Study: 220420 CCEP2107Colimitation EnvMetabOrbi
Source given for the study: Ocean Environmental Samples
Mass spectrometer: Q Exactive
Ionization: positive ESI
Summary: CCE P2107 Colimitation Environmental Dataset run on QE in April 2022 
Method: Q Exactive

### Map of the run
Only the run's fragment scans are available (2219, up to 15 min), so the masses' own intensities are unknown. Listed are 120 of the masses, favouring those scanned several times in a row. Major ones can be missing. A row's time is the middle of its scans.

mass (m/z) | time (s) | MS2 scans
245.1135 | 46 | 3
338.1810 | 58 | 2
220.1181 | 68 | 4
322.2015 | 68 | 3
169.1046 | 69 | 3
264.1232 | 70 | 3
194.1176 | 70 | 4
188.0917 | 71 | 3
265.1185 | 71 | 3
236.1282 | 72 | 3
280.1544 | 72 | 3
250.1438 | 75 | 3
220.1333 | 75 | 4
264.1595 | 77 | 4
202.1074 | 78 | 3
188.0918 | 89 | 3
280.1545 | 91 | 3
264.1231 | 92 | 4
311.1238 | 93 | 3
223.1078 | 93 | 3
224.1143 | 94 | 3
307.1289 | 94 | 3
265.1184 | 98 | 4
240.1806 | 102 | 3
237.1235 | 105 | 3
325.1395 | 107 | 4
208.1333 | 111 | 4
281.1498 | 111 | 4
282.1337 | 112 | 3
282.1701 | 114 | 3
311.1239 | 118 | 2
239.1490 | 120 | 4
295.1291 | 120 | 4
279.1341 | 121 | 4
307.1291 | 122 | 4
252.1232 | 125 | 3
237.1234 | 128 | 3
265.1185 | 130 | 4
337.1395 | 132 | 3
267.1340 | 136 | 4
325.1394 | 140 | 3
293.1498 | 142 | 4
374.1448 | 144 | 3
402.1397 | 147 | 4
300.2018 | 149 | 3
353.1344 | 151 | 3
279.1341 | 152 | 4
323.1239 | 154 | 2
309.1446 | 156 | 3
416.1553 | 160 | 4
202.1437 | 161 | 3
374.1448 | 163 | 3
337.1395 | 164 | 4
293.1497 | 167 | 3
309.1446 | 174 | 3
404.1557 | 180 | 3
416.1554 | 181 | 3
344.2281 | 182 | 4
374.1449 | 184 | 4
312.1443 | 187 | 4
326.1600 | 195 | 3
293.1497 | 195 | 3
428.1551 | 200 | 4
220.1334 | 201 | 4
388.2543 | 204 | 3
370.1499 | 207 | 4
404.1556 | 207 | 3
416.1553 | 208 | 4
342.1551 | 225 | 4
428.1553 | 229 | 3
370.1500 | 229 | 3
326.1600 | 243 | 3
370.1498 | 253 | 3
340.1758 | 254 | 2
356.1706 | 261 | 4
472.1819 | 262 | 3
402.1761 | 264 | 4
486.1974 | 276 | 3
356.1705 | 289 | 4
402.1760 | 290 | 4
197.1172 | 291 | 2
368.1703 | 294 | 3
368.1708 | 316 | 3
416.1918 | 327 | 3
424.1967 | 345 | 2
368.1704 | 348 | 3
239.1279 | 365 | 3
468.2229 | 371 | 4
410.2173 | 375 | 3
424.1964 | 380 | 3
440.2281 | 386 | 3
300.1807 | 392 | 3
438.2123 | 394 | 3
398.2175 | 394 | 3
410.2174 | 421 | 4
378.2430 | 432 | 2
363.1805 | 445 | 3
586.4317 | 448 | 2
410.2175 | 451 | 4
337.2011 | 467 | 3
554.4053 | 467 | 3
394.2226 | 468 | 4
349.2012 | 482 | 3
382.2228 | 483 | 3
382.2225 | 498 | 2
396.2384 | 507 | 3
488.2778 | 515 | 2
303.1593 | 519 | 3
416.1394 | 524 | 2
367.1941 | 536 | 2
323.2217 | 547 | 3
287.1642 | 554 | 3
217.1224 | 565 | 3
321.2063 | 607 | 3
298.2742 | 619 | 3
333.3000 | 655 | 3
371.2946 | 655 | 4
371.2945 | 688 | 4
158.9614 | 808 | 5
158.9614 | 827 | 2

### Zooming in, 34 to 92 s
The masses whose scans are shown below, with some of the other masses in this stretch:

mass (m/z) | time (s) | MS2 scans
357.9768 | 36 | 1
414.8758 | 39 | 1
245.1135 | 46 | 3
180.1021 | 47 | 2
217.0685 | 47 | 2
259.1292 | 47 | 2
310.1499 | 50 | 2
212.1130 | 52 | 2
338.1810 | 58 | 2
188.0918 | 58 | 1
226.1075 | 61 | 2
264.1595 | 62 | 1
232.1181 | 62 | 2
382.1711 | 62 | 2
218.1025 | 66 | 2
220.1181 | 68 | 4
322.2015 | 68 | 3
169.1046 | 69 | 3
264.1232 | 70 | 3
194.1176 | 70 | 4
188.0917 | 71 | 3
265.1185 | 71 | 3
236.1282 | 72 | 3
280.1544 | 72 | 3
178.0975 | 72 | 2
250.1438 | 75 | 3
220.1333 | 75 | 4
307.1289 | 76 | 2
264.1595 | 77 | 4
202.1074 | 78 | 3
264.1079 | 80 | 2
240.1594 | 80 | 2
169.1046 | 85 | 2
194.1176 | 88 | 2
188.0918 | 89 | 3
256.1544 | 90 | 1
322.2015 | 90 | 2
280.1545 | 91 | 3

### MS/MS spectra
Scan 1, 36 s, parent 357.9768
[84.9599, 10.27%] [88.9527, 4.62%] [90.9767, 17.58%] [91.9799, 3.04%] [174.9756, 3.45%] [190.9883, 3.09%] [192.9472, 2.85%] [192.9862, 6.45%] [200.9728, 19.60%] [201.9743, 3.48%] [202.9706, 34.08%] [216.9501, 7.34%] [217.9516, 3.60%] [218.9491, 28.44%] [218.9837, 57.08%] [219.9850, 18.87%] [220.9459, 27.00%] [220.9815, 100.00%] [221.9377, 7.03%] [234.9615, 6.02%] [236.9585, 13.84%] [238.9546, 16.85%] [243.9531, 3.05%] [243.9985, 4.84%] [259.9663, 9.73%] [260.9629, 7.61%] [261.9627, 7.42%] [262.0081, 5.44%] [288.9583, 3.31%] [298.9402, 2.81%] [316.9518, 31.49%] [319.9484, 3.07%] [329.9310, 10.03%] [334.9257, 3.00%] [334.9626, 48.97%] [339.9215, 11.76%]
Reads as inorganic or metal-containing ion. (p = 0.80)

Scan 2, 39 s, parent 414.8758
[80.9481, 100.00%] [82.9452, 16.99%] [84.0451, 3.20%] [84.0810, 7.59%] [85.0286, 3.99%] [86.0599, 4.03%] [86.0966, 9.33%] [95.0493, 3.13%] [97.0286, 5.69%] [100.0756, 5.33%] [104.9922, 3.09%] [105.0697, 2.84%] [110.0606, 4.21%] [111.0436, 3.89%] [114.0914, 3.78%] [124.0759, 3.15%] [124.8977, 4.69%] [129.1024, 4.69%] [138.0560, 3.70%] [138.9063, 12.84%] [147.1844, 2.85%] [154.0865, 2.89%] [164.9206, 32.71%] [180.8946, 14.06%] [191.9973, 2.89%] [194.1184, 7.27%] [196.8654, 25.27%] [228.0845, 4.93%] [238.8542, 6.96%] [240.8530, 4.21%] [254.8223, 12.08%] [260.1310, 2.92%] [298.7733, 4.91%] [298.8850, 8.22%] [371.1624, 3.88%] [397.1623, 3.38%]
Low-mass fragments fit 100.0756 C5H10NO+, 97.0286 C5H5O2+, 86.0966 C5H12N+, 84.0810 C5H10N+. Formula: undetermined. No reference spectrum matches.

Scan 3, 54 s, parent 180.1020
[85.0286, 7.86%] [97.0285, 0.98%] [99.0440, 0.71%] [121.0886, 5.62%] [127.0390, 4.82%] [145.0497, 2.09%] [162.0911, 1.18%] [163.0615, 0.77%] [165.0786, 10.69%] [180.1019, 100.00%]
Level 4: C10H14NO2+.
Fragment ions: 85.0286 = C4H5O2+ (C6H9N lost); 97.0285 = C5H5O2+ (C5H9N lost); 99.0440 = C5H7O2+ (C5H7N lost); 121.0886 = C8H11N+•; 162.0911 = C10H12NO+ (H2O lost); 165.0786 = C9H11NO2+•; 180.1019 = C10H14NO2+ (precursor)

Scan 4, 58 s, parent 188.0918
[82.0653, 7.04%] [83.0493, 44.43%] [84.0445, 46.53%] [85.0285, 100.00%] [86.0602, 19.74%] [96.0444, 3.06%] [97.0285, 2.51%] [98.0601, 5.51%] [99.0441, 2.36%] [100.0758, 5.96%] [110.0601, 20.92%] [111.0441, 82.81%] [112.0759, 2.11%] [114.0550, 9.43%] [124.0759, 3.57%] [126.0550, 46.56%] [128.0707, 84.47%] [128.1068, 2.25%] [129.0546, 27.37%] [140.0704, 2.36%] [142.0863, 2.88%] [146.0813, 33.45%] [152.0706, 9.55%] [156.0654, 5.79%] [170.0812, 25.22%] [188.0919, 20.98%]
Ion formula C8H14NO4+; adduct and structure open. (p = 1.00). Likely class: Organooxygen compounds. Possibly formed in the source.
Fragment ions: 82.0653 = C5H8N+; 83.0493 = C5H7O+; 84.0445 = C4H6NO+; 85.0285 = C4H5O2+; 86.0602 = C4H8NO+; 98.0601 = C5H8NO+ (C3H6O3 lost); 100.0758 = C5H10NO+ (C3H4O3 lost); 110.0601 = C6H8NO+ (C2H6O3 lost); 111.0441 = C6H7O2+ (C2H7NO2 lost); 114.0550 = C5H8NO2+ (C3H6O2 lost); 126.0550 = C6H8NO2+ (C2H6O2 lost); 128.0707 = C6H10NO2+ (C2H4O2 lost); 129.0546 = C6H9O3+ (C2H5NO lost); 146.0813 = C6H12NO3+ (C2H2O lost); 152.0706 = C8H10NO2+ (2 H2O lost); 156.0654 = C7H10NO3+ (CH4O lost); 170.0812 = C8H12NO3+ (H2O lost); 188.0919 = C8H14NO4+ (precursor)

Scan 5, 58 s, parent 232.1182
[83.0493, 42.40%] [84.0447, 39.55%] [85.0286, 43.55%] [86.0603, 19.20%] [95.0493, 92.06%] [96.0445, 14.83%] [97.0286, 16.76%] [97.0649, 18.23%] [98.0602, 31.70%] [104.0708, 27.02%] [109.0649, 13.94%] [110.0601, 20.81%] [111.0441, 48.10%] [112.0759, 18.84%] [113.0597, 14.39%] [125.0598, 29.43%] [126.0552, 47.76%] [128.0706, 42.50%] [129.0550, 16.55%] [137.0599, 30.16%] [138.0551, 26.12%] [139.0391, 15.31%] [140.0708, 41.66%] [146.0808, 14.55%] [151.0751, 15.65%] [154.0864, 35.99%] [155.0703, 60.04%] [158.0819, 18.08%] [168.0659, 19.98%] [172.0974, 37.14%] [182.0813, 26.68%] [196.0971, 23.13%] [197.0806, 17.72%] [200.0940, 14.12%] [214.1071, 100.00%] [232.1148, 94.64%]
Ion formula C10H18NO5+; adduct and structure open. (p = 1.00).
Fragment ions: 83.0493 = C5H7O+; 84.0447 = C4H6NO+; 85.0286 = C4H5O2+; 86.0603 = C4H8NO+; 95.0493 = C6H7O+; 96.0445 = C5H6NO+; 97.0286 = C5H5O2+; 97.0649 = C6H9O+; 98.0602 = C5H8NO+; 104.0708 = C4H10NO2+; 109.0649 = C7H9O+; 110.0601 = C6H8NO+; 111.0441 = C6H7O2+; 112.0759 = C6H10NO+; 113.0597 = C6H9O2+; 125.0598 = C7H9O2+; 126.0552 = C6H8NO2+; 128.0706 = C6H10NO2+; 129.0550 = C6H9O3+; 137.0599 = C8H9O2+; 138.0551 = C7H8NO2+; 139.0391 = C7H7O3+; 140.0708 = C7H10NO2+ (C3H8O3 lost); 146.0808 = C6H12NO3+ (C4H6O2 lost); 151.0751 = C9H11O2+; 154.0864 = C8H12NO2+ (C2H6O3 lost); 155.0703 = C8H11O3+ (C2H7NO2 lost); 158.0819 = C7H12NO3+ (C3H6O2 lost); 168.0659 = C8H10NO3+; 172.0974 = C8H14NO3+ (C2H4O2 lost); 182.0813 = C9H12NO3+; 196.0971 = C10H14NO3+ (2 H2O lost); 197.0806 = C10H13O4+ (H2O + NH3 lost); 214.1071 = C10H16NO4+ (H2O lost)

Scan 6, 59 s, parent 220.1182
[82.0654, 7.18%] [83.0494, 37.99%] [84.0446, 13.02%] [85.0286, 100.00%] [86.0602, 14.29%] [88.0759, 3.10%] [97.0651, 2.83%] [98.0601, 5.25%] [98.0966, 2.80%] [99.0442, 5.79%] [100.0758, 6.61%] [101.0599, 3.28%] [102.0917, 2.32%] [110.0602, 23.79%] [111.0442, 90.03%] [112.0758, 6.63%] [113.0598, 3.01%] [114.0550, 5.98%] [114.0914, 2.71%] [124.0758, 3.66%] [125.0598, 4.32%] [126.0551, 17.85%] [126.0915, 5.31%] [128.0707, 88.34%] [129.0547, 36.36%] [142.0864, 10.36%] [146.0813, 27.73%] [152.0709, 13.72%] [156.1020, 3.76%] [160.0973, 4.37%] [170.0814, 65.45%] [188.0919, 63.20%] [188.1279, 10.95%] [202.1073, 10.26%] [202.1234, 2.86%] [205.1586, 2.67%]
Ion C9H18NO5+, likely [M+H]+ of C9H17NO5; structure open. (p = 0.98). Likely class: Organooxygen compounds.
Fragment ions: 82.0654 = C5H8N+; 83.0494 = C5H7O+; 84.0446 = C4H6NO+; 85.0286 = C4H5O2+; 86.0602 = C4H8NO+; 98.0601 = C5H8NO+; 99.0442 = C5H7O2+; 100.0758 = C5H10NO+; 110.0602 = C6H8NO+; 111.0442 = C6H7O2+; 112.0758 = C6H10NO+; 114.0550 = C5H8NO2+; 125.0598 = C7H9O2+; 126.0551 = C6H8NO2+; 126.0915 = C7H12NO+ (C2H6O4 lost); 128.0707 = C6H10NO2+ (C3H8O3 lost); 129.0547 = C6H9O3+ (C3H9NO2 lost); 142.0864 = C7H12NO2+ (C2H6O3 lost); 146.0813 = C6H12NO3+ (C3H6O2 lost); 152.0709 = C8H10NO2+; 160.0973 = C7H14NO3+ (C2H4O2 lost); 170.0814 = C8H12NO3+; 188.0919 = C8H14NO4+ (CH4O lost); 202.1073 = C9H16NO4+ (H2O lost)

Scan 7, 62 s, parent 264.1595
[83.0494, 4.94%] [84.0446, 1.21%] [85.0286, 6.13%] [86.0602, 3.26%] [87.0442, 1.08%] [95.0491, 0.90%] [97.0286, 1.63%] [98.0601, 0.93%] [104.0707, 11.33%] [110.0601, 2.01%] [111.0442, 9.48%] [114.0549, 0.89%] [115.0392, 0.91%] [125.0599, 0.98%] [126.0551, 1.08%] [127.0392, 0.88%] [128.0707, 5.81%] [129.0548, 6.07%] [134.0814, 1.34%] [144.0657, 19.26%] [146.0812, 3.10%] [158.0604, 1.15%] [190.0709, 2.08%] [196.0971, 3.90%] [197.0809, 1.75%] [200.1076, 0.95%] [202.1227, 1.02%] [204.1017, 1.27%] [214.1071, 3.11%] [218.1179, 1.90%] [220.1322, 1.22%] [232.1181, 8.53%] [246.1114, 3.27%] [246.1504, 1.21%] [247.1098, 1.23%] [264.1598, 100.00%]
Ion formula C15H22NO3+; adduct and structure open. (p = 1.00).
Fragment ions: 83.0494 = C5H7O+; 84.0446 = C4H6NO+; 85.0286 = C4H5O2+; 86.0602 = C4H8NO+; 87.0442 = C4H7O2+; 95.0491 = C6H7O+; 97.0286 = C5H5O2+; 98.0601 = C5H8NO+; 104.0707 = C4H10NO2+; 110.0601 = C6H8NO+; 111.0442 = C6H7O2+; 114.0549 = C5H8NO2+; 115.0392 = C5H7O3+; 125.0599 = C7H9O2+; 126.0551 = C6H8NO2+; 127.0392 = C6H7O3+; 128.0707 = C6H10NO2+; 129.0548 = C6H9O3+; 134.0814 = C5H12NO3+; 144.0657 = C6H10NO3+; 146.0812 = C6H12NO3+; 196.0971 = C10H14NO3+ (C5H8 lost); 200.1076 = C13H14NO+; 202.1227 = C13H16NO+ (C2H6O2 lost); 204.1017 = C12H14NO2+ (C3H8O lost); 218.1179 = C13H16NO2+ (C2H6O lost); 264.1598 = C15H22NO3+ (precursor)

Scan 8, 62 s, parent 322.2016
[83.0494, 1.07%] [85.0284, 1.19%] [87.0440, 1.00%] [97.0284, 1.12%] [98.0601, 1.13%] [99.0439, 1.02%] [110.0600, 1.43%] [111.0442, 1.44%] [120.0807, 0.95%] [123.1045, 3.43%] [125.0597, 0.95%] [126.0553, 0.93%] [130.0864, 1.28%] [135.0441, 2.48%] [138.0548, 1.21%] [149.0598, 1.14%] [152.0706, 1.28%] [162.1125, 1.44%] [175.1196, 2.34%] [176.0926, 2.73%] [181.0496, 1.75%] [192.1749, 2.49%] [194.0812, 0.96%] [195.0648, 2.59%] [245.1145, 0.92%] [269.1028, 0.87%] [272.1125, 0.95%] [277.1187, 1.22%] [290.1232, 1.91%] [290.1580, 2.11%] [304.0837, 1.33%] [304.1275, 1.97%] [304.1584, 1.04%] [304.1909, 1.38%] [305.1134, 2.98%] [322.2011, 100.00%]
Ion formula C18H28NO4+; adduct and structure open. (p = 0.91).
Fragment ions: 83.0494 = C5H7O+; 85.0284 = C4H5O2+; 87.0440 = C4H7O2+; 97.0284 = C5H5O2+; 98.0601 = C5H8NO+; 99.0439 = C5H7O2+; 110.0600 = C6H8NO+; 111.0442 = C6H7O2+; 120.0807 = C8H10N+; 125.0597 = C7H9O2+; 126.0553 = C6H8NO2+; 130.0864 = C6H12NO2+; 135.0441 = C8H7O2+; 138.0548 = C7H8NO2+; 149.0598 = C9H9O2+; 152.0706 = C8H10NO2+; 162.1125 = C7H16NO3+; 176.0926 = C7H14NO4+; 181.0496 = C9H9O4+; 192.1749 = C13H22N+; 194.0812 = C10H12NO3+; 195.0648 = C10H11O4+; 304.1909 = C18H26NO3+ (H2O lost); 322.2011 = C18H28NO4+ (precursor)

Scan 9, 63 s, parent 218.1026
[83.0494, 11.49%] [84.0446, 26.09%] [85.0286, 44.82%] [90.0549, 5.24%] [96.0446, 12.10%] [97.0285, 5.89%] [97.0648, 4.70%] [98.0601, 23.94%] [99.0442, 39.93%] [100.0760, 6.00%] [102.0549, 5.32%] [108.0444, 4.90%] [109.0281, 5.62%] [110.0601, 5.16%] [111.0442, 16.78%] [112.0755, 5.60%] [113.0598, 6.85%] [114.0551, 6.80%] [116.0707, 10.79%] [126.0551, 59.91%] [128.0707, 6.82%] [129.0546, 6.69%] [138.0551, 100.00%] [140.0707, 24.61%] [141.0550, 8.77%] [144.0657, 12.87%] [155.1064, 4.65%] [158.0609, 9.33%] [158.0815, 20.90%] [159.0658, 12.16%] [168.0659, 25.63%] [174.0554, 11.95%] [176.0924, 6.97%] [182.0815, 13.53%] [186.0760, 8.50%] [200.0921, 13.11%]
Ion formula C9H16NO5+; adduct and structure open. (p = 1.00).
Fragment ions: 83.0494 = C5H7O+; 84.0446 = C4H6NO+; 85.0286 = C4H5O2+; 90.0549 = C3H8NO2+; 96.0446 = C5H6NO+; 97.0285 = C5H5O2+; 97.0648 = C6H9O+; 98.0601 = C5H8NO+; 99.0442 = C5H7O2+; 100.0760 = C5H10NO+; 102.0549 = C4H8NO2+; 108.0444 = C6H6NO+; 109.0281 = C6H5O2+; 110.0601 = C6H8NO+; 111.0442 = C6H7O2+; 112.0755 = C6H10NO+; 113.0598 = C6H9O2+; 114.0551 = C5H8NO2+; 116.0707 = C5H10NO2+; 126.0551 = C6H8NO2+ (C3H8O3 lost); 128.0707 = C6H10NO2+ (C3H6O3 lost); 129.0546 = C6H9O3+ (C3H7NO2 lost); 138.0551 = C7H8NO2+; 140.0707 = C7H10NO2+ (C2H6O3 lost); 141.0550 = C7H9O3+ (C2H7NO2 lost); 144.0657 = C6H10NO3+ (C3H6O2 lost); 158.0815 = C7H12NO3+ (C2H4O2 lost); 159.0658 = C7H11O4+ (C2H5NO lost); 168.0659 = C8H10NO3+; 176.0924 = C7H14NO4+ (C2H2O lost); 182.0815 = C9H12NO3+ (2 H2O lost); 186.0760 = C8H12NO4+ (CH4O lost); 200.0921 = C9H14NO4+ (H2O lost)

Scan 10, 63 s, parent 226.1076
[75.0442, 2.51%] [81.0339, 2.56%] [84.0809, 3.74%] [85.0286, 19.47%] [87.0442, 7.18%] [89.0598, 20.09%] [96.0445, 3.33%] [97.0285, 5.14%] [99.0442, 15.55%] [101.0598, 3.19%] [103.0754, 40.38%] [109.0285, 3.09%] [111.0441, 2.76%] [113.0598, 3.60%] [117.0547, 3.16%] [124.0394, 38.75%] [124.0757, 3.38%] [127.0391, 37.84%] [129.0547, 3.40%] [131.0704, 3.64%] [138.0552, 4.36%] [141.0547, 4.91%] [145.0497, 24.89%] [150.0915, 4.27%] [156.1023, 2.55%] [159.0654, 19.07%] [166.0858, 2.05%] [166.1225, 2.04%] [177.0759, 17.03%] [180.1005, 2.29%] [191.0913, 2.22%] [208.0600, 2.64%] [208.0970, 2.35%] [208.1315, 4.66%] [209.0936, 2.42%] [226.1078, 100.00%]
Formula only (level 4): C11H15NO4, [M+H]+.
Fragment ions: 75.0442 = C3H7O2+; 81.0339 = C5H5O+; 84.0809 = C5H10N+; 85.0286 = C4H5O2+; 87.0442 = C4H7O2+; 89.0598 = C4H9O2+; 96.0445 = C5H6NO+; 97.0285 = C5H5O2+; 99.0442 = C5H7O2+; 101.0598 = C5H9O2+; 103.0754 = C5H11O2+; 109.0285 = C6H5O2+; 111.0441 = C6H7O2+; 113.0598 = C6H9O2+; 117.0547 = C5H9O3+; 124.0394 = C6H6NO2+; 124.0757 = C7H10NO+; 127.0391 = C6H7O3+ (C5H9NO lost); 129.0547 = C6H9O3+ (C5H7NO lost); 131.0704 = C6H11O3+ (C5H5NO lost); 138.0552 = C7H8NO2+ (C4H8O2 lost); 141.0547 = C7H9O3+ (C4H7NO lost); 145.0497 = C6H9O4+ (C5H7N lost); 150.0915 = C9H12NO+ (C2H4O3 lost); 156.1023 = C8H14NO2+ (C3H2O2 lost); 159.0654 = C7H11O4+ (C4H5N lost); 166.0858 = C9H12NO2+ (C2H4O2 lost); 208.0970 = C11H14NO3+ (H2O lost); 226.1078 = C11H16NO4+ (precursor)

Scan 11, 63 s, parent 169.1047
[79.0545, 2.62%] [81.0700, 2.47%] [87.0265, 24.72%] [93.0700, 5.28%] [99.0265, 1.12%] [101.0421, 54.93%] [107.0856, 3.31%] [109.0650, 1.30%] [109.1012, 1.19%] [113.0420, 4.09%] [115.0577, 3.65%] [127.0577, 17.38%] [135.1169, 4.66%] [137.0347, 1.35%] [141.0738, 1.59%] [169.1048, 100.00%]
Ion formula C10H17S+; adduct and structure open. (p = 1.00).
Fragment ions: 79.0545 = C6H7+ (C4H10S lost); 81.0700 = C6H9+ (C4H8S lost); 87.0265 = C4H7S+ (C6H10 lost); 93.0700 = C7H9+ (C3H8S lost); 101.0421 = C5H9S+ (C5H8 lost); 107.0856 = C8H11+ (C2H6S lost); 113.0420 = C6H9S+ (C4H8 lost); 115.0577 = C6H11S+ (C4H6 lost); 127.0577 = C7H11S+ (C3H6 lost); 135.1169 = C10H15+ (H2S lost); 169.1048 = C10H17S+ (precursor)

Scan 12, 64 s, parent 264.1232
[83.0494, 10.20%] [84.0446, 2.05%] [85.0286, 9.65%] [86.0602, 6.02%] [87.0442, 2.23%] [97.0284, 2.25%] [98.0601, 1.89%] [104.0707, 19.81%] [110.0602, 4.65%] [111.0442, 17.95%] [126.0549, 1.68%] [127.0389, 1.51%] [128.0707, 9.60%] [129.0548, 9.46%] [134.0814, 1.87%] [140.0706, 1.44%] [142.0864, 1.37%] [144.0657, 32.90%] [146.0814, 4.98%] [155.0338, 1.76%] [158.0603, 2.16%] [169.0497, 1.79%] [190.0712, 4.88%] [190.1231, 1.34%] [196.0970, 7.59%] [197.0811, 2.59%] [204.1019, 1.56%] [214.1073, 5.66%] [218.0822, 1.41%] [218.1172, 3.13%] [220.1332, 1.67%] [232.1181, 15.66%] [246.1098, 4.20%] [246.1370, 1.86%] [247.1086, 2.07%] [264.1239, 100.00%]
Ion formula C14H18NO4+; adduct and structure open. (p = 1.00).
Fragment ions: 83.0494 = C5H7O+; 84.0446 = C4H6NO+; 85.0286 = C4H5O2+; 86.0602 = C4H8NO+; 87.0442 = C4H7O2+; 97.0284 = C5H5O2+; 98.0601 = C5H8NO+; 104.0707 = C4H10NO2+; 110.0602 = C6H8NO+; 111.0442 = C6H7O2+; 126.0549 = C6H8NO2+; 127.0389 = C6H7O3+; 128.0707 = C6H10NO2+; 129.0548 = C6H9O3+; 134.0814 = C5H12NO3+; 140.0706 = C7H10NO2+; 142.0864 = C7H12NO2+; 144.0657 = C6H10NO3+; 146.0814 = C6H12NO3+; 155.0338 = C7H7O4+; 158.0603 = C10H8NO+; 169.0497 = C8H9O4+ (C6H9N lost); 190.1231 = C12H16NO+ (C2H2O3 lost); 196.0970 = C10H14NO3+ (C4H4O lost); 197.0811 = C10H13O4+ (C4H5N lost); 204.1019 = C12H14NO2+ (C2H4O2 lost); 214.1073 = C10H16NO4+ (C4H2 lost); 218.0822 = C12H12NO3+ (C2H6O lost); 218.1172 = C13H16NO2+ (CH2O2 lost); 220.1332 = C13H18NO2+ (CO2 lost); 264.1239 = C14H18NO4+ (precursor)

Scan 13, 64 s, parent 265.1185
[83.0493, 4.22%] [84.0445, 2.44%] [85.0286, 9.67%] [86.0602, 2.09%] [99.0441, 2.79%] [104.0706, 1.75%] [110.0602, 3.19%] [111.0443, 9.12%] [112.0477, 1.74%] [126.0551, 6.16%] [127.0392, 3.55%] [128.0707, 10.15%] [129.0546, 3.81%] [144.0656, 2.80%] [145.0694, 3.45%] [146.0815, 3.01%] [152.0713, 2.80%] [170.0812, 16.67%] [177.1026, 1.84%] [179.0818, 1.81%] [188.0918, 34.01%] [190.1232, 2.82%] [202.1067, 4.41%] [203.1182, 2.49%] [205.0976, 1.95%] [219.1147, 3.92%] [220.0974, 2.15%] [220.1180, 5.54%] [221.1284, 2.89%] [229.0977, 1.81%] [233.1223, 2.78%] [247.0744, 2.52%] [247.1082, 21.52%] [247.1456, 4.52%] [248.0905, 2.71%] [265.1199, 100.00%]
Ion C13H17N2O4+, likely [M+H]+ of C13H16N2O4; structure open. (p = 0.77).
Fragment ions: 83.0493 = C5H7O+; 84.0445 = C4H6NO+; 85.0286 = C4H5O2+; 86.0602 = C4H8NO+; 99.0441 = C5H7O2+; 104.0706 = C4H10NO2+; 110.0602 = C6H8NO+; 111.0443 = C6H7O2+; 126.0551 = C6H8NO2+; 127.0392 = C6H7O3+; 128.0707 = C6H10NO2+; 129.0546 = C6H9O3+; 144.0656 = C6H10NO3+; 146.0815 = C6H12NO3+; 152.0713 = C8H10NO2+; 170.0812 = C8H12NO3+ (C5H5NO lost); 177.1026 = C10H13N2O+ (C3H4O3 lost); 179.0818 = C9H11N2O2+ (C4H6O2 lost); 188.0918 = C8H14NO4+ (C5H3N lost); 190.1232 = C12H16NO+ (CHNO3 lost); 203.1182 = C12H15N2O+ (CH2O3 lost); 205.0976 = C11H13N2O2+ (C2H4O2 lost); 220.0974 = C12H14NO3+ (CH3NO lost); 221.1284 = C12H17N2O2+ (CO2 lost); 229.0977 = C13H13N2O2+ (2 H2O lost); 247.1082 = C13H15N2O3+ (H2O lost); 265.1199 = C13H17N2O4+ (precursor)

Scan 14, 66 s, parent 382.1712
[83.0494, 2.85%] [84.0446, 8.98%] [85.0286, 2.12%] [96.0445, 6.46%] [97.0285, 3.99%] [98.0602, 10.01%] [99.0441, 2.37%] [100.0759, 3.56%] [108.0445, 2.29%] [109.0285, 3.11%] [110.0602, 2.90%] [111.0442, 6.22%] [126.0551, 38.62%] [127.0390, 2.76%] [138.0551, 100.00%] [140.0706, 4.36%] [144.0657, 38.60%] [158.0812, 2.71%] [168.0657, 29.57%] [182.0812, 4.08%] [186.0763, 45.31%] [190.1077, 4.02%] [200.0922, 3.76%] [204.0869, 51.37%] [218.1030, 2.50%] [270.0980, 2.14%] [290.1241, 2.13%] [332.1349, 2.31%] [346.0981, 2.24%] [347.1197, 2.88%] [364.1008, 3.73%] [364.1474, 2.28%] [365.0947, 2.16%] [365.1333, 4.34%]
Ion C15H28NO10+, likely [M+H]+ of C15H27NO10; structure open. (p = 0.99).
Fragment ions: 84.0446 = C4H6NO+; 96.0445 = C5H6NO+; 98.0602 = C5H8NO+; 111.0442 = C6H7O2+; 126.0551 = C6H8NO2+; 138.0551 = C7H8NO2+; 140.0706 = C7H10NO2+; 144.0657 = C6H10NO3+; 168.0657 = C8H10NO3+; 182.0812 = C9H12NO3+; 186.0763 = C8H12NO4+; 190.1077 = C8H16NO4+; 204.0869 = C8H14NO5+

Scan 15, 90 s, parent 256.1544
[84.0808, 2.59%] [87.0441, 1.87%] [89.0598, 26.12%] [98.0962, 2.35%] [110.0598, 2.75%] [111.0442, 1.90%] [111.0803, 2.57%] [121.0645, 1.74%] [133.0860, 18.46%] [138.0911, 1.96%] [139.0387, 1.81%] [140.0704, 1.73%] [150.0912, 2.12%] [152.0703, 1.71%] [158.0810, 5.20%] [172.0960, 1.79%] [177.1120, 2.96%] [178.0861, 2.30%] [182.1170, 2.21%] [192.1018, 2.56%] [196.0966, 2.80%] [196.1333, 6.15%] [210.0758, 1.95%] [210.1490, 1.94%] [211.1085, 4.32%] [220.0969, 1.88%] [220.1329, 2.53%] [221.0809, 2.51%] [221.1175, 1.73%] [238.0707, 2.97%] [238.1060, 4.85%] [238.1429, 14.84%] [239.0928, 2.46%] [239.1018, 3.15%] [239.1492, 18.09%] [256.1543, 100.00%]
Best ion formula, uncertain: C13H22NO4+. (p = 0.72).
Fragment ions: 84.0808 = C5H10N+; 87.0441 = C4H7O2+; 89.0598 = C4H9O2+; 98.0962 = C6H12N+; 110.0598 = C6H8NO+; 111.0442 = C6H7O2+; 111.0803 = C7H11O+; 121.0645 = C8H9O+; 138.0911 = C8H12NO+; 139.0387 = C7H7O3+; 140.0704 = C7H10NO2+; 150.0912 = C9H12NO+; 152.0703 = C8H10NO2+; 158.0810 = C7H12NO3+ (C6H10O lost); 177.1120 = C8H17O4+ (C5H5N lost); 178.0861 = C10H12NO2+; 182.1170 = C10H16NO2+ (C3H6O2 lost); 192.1018 = C11H14NO2+; 196.0966 = C10H14NO3+ (C3H8O lost); 196.1333 = C11H18NO2+ (C2H4O2 lost); 210.1490 = C12H20NO2+ (CH2O2 lost); 220.1329 = C13H18NO2+ (2 H2O lost); 221.1175 = C13H17O3+ (H2O + NH3 lost); 256.1543 = C13H22NO4+ (precursor)

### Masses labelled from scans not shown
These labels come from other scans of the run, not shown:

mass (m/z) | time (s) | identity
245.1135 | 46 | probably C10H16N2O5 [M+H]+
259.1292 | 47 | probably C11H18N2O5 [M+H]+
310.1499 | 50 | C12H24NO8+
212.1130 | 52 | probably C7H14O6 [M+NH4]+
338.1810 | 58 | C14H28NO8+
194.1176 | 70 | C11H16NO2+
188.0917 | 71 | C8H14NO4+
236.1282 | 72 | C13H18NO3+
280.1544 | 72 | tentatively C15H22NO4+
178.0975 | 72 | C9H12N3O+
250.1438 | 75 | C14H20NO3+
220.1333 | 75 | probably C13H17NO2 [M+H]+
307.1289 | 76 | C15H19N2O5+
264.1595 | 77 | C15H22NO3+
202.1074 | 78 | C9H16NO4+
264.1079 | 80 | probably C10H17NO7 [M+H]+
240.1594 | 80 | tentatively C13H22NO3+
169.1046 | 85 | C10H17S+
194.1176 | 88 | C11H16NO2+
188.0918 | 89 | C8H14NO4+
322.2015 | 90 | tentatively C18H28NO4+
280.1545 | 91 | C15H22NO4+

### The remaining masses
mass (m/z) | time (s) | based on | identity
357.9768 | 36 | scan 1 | probably an inorganic or metal-containing ion
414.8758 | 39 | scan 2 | unassigned
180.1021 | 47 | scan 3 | C10H14NO2+
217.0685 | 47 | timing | probably [M+Na]+ of the molecule that gives 212.1130 (C7H14O6)
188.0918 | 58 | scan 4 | C8H14NO4+
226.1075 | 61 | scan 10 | probably C11H15NO4 [M+H]+
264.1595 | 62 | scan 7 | C15H22NO3+
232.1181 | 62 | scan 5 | C10H18NO5+
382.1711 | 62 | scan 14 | probably C15H27NO10 [M+H]+
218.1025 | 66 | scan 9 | C9H16NO5+
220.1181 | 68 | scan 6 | probably C9H17NO5 [M+H]+
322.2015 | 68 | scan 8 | C18H28NO4+
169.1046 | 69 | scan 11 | C10H17S+
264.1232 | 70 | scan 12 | C14H18NO4+
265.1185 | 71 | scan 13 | probably C13H16N2O4 [M+H]+
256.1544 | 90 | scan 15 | tentatively C13H22NO4+

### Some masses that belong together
- At 52 s, 2 masses probably come from one molecule, C7H14O6: 212.1130 [M+NH4]+ and 217.0685 [M+Na]+.